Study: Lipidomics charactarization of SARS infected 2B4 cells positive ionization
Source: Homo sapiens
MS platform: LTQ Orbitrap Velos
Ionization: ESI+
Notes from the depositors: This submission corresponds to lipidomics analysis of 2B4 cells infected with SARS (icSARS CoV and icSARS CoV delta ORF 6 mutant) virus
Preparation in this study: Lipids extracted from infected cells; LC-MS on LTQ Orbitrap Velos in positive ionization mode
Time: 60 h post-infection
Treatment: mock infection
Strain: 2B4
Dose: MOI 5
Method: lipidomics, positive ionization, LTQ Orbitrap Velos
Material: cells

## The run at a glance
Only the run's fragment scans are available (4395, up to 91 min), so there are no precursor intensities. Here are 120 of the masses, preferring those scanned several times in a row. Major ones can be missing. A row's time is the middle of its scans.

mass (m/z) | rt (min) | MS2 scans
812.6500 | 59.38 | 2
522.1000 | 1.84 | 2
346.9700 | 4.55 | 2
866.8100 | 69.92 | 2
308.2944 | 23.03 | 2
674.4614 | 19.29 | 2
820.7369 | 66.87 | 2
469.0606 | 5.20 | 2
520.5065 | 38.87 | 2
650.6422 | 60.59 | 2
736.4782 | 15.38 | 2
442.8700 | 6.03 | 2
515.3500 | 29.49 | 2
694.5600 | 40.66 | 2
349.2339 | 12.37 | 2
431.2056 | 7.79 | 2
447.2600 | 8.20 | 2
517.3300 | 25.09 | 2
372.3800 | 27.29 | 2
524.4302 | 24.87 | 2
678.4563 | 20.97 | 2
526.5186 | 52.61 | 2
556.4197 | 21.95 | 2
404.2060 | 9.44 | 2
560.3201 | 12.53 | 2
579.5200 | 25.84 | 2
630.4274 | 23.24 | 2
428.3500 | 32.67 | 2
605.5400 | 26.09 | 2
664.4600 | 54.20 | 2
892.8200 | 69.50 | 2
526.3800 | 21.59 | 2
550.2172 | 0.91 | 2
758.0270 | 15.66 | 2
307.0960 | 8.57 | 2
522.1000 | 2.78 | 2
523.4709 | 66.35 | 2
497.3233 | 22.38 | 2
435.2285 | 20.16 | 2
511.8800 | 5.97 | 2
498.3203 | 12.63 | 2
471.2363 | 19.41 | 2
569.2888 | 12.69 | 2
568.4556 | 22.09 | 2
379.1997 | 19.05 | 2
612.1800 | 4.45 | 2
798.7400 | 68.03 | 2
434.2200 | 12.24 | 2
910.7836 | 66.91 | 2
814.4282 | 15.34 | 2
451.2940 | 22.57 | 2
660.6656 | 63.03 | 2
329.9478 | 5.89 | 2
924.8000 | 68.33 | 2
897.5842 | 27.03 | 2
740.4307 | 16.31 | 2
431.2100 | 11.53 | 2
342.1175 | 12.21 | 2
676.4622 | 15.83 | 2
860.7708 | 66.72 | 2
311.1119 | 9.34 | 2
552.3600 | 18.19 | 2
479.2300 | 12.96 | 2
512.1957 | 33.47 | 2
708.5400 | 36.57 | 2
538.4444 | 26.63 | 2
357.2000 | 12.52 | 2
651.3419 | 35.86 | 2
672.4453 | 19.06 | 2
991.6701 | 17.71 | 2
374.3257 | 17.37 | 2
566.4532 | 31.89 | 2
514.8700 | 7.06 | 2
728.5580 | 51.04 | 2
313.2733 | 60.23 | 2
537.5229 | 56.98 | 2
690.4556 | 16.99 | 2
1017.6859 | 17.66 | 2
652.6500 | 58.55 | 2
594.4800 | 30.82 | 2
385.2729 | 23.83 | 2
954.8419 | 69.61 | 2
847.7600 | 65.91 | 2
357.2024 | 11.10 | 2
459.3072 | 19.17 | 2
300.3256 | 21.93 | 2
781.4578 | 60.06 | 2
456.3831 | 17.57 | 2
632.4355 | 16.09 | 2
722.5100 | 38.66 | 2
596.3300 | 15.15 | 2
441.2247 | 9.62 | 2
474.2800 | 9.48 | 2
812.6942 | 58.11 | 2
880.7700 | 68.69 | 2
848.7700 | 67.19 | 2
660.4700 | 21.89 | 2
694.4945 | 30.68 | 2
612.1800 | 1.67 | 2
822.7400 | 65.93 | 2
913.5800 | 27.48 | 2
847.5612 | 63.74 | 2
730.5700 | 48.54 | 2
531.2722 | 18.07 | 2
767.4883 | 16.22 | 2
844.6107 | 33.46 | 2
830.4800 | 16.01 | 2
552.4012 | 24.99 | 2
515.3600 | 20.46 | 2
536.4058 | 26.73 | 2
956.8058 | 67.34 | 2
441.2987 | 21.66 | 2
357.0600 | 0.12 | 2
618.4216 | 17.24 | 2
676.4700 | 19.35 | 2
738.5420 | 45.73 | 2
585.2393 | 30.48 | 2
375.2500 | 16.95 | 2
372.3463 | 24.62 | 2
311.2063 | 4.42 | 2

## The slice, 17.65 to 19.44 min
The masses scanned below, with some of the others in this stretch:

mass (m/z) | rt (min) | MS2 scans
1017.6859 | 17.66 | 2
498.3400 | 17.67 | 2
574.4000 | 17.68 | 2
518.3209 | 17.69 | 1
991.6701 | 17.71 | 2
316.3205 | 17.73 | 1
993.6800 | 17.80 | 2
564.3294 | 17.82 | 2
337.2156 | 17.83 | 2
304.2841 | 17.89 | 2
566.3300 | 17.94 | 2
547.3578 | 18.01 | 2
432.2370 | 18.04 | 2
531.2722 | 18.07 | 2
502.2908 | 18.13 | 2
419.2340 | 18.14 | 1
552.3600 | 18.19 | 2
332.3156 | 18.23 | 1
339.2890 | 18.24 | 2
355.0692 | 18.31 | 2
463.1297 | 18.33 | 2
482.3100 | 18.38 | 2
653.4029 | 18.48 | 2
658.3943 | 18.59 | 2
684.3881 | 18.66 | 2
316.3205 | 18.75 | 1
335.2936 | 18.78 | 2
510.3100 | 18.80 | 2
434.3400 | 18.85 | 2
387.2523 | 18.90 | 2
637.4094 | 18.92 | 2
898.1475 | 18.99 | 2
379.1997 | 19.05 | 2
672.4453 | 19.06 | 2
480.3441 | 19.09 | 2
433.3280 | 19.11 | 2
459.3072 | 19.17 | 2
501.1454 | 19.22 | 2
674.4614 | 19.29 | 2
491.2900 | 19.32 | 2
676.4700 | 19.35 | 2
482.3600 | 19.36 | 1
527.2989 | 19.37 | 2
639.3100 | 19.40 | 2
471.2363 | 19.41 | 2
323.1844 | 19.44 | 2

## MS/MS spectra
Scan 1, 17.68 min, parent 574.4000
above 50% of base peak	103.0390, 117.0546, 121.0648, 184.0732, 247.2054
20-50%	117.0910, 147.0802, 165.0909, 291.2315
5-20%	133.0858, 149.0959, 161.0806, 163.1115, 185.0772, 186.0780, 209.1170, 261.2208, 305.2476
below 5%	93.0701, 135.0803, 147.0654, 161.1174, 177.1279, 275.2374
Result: Fragments with one fitting formula: 133.0858 C6H13O3+, 121.0648 C8H9O+, 117.0910 C6H13O2+, 117.0546 C5H9O3+, 103.0390 C4H7O3+. No confident formula. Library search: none.

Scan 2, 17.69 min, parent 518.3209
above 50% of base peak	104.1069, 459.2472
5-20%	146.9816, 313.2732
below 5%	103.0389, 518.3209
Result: Precursor loses C3H9N to 459.2472. Fragment formulas: 459.2472 C21H41NaO7P+, 313.2732 C19H37O3+, 146.9816 C2H5NaO4P+, 104.1069 C5H14NO+. Probably LPC 16:0, C24H50NO7P, as [M+Na]+. (p = 0.73)

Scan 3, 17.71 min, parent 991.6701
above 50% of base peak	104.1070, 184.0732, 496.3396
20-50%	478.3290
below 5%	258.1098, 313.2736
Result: Appears at about the same time as scan 2, and together they fit one molecule, C24H50NO7P, as [M+Na]+ there and [2M+H]+ here. The ion is then C48H101N2O14P2+.

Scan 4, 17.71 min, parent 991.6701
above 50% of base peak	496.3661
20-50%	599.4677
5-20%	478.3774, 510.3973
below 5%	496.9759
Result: Comes out with scan 2, and together they fit one molecule, C24H50NO7P, as [M+Na]+ there and [2M+H]+ here. The ion is then C48H101N2O14P2+.

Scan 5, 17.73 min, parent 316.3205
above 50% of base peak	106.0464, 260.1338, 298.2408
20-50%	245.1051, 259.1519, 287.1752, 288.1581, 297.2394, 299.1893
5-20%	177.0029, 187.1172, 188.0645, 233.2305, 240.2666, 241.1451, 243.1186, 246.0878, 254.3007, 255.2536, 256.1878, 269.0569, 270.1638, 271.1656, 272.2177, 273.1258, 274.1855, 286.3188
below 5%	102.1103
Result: Tentative composition C19H42NO2+.

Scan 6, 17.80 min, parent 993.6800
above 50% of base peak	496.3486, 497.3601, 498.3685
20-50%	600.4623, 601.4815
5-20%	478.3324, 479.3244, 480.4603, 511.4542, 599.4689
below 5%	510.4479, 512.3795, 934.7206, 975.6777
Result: Tentative composition C48H101N2O14P2+. What was isolated is the M+2 isotope of that ion. (p = 0.72)

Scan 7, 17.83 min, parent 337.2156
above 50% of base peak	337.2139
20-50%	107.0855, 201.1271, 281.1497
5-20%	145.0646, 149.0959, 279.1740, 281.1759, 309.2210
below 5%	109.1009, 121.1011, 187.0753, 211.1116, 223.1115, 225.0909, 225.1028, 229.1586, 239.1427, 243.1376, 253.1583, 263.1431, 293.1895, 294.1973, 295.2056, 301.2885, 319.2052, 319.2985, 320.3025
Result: Precursor loses CO to 309.2210. Fragments with one fitting formula: 121.1011 C9H13+, 107.0855 C8H11+. No confident formula. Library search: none.

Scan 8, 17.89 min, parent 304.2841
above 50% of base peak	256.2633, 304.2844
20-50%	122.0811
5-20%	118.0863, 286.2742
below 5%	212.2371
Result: Assigned product ions: 286.2742 C17H36NO2+, 256.2633 C16H34NO+, 122.0811 C4H12NO3+, 118.0863 C5H12NO2+. Tentatively N,N-bis(2-hydroxyethyl)tridecan-1-amine oxide, CCCCCCCCCCCCC[N+]([O-])(CCO)CCO or a related isomer (C17H37NO3, [M+H]+). (p = 0.52).
Chance of each structure for C17H37NO3 [M+H]+:
  N,N-bis(2-hydroxyethyl)tridecan-1-amine oxide, CCCCCCCCCCCCC[N+]([O-])(CCO)CCO, p=39%
  not listed, p=61%

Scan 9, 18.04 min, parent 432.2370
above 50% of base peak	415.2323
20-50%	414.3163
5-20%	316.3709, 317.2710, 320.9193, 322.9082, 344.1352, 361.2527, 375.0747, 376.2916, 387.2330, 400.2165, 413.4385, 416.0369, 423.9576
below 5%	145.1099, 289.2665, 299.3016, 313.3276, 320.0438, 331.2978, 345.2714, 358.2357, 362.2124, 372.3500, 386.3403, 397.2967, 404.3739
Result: Tentative composition C24H34NO6+. A better scan would help confirm this.

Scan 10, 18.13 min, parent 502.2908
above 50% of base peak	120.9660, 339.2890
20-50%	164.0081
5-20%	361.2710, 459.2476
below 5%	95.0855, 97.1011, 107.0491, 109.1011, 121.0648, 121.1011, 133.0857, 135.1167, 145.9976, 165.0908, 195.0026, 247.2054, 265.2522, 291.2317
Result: Ion C23H46NNaO7P+, likely [M+Na]+ of C23H46NO7P; structure open. (p = 0.97)

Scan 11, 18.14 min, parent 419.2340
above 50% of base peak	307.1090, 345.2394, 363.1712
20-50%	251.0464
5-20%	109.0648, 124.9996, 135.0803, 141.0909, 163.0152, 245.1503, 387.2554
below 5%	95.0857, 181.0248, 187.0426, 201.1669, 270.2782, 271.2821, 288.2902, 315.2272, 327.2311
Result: Precursor loses C4H8 to 363.1712. Tentative composition C24H36O4P+. May be an in-source fragment. (p = 0.78)

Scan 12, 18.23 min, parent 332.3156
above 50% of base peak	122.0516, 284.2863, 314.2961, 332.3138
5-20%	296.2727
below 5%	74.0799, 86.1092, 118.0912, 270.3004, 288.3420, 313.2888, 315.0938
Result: Tentative composition C19H42NO3+. A better scan would help confirm this. Some main peaks are unassigned, so the spectrum may be mixed.

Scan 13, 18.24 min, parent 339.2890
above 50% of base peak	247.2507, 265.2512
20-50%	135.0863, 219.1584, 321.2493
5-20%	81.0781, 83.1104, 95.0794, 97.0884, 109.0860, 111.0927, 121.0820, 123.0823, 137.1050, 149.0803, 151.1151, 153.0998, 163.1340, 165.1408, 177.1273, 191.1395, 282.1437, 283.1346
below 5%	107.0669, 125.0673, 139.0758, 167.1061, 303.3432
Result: Fragment formulas: 265.2512 C18H33O+, 177.1273 C12H17O+, 139.0758 C8H11O2+. Tentative composition C21H39O3+. Some main peaks are unassigned, so the spectrum may be mixed.

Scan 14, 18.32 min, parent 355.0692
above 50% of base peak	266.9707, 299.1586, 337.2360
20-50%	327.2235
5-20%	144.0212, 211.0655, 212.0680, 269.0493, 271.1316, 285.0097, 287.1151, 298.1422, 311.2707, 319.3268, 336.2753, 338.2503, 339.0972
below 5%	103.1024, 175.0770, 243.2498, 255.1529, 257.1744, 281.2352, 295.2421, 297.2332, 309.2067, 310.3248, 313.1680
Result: Likely siloxane background ion. A better scan would help confirm this. (p = 0.93)

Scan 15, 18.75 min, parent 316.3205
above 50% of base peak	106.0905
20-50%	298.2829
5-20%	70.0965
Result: Tentative composition C19H42NO2+.

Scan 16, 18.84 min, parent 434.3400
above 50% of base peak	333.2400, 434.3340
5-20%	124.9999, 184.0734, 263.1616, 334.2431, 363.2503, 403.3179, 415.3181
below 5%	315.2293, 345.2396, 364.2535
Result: Tentative composition C23H49NO4P+. A better scan would help confirm this.

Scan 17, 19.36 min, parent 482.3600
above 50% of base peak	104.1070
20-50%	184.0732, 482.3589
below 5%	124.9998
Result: Assigned product ions: 184.0732 C5H15NO4P+, 104.1070 C5H14NO+. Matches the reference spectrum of LPC O-16:0: C24H52NO6P, ion [M+H]+. Could also be PC O-16:0.

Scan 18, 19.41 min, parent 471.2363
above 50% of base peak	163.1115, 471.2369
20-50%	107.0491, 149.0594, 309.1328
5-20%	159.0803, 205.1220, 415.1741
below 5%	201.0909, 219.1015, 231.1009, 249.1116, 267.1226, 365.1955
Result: Assigned ions: 309.1328 C16H21O6+, 163.1115 C11H15O+, 149.0594 C9H9O2+, 107.0491 C7H7O+. Composition C27H35O7+; not identified further. (p = 0.97)

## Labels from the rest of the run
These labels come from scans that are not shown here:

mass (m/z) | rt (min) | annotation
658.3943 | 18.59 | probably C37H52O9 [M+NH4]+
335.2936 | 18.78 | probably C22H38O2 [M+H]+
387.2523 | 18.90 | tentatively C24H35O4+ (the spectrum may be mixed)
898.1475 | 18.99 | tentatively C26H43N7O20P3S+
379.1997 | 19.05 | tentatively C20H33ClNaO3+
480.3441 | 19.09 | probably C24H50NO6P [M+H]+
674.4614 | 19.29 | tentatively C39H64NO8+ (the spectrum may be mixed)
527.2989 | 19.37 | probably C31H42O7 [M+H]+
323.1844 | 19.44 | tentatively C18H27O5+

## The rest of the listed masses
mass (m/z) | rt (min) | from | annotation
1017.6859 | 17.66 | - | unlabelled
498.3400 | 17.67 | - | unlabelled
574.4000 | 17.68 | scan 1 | unlabelled
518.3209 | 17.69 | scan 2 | likely LPC 16:0, C24H50NO7P [M+Na]+
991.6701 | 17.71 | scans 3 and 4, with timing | probably [2M+H]+ of the molecule that gives 518.3209 (likely LPC 16:0)
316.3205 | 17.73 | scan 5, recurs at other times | tentatively C19H42NO2+ (perhaps background, or a peak's tail)
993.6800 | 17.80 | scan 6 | perhaps an isotope peak of C48H101N2O14P2+
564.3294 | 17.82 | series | likely an ethoxylated polymer, in a series 44.026 Da apart in neutral mass
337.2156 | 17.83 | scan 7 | unlabelled
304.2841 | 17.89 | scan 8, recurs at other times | tentatively N,N-bis(2-hydroxyethyl)tridecan-1-amine oxide or an isomer, C17H37NO3 [M+H]+, usually a lab contaminant (perhaps background, or a peak's tail)
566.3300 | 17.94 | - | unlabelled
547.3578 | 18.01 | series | likely an ethoxylated polymer, in a series 44.026 Da apart in neutral mass
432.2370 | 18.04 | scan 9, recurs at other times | tentatively C24H34NO6+ (perhaps background, or a peak's tail)
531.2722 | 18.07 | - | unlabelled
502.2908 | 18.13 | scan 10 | probably C23H46NO7P [M+Na]+
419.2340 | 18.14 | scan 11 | tentatively C24H36O4P+
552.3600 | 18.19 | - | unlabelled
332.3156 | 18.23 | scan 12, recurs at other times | tentatively C19H42NO3+ (the spectrum may be mixed) (perhaps background, or a peak's tail)
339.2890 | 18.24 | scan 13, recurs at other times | tentatively C21H39O3+ (the spectrum may be mixed) (perhaps background, or a peak's tail)
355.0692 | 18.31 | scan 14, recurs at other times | probably a siloxane background ion (perhaps background, or a peak's tail)
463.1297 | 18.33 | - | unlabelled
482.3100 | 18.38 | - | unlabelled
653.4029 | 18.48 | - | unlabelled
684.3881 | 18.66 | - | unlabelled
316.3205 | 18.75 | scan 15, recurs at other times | tentatively C19H42NO2+ (perhaps background, or a peak's tail)
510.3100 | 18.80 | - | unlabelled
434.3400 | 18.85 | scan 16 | tentatively C23H49NO4P+
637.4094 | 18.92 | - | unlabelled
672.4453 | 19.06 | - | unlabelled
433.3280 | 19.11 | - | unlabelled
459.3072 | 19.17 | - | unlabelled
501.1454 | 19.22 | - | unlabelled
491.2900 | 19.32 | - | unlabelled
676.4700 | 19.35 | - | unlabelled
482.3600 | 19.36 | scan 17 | putatively LPC O-16:0 or an isomer, C24H52NO6P [M+H]+
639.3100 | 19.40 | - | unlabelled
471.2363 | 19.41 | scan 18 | C27H35O7+

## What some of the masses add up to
- At 17.69 min, 2 masses probably come from one molecule, likely LPC 16:0 (C24H50NO7P): 518.3209 [M+Na]+ and 991.6701 [2M+H]+.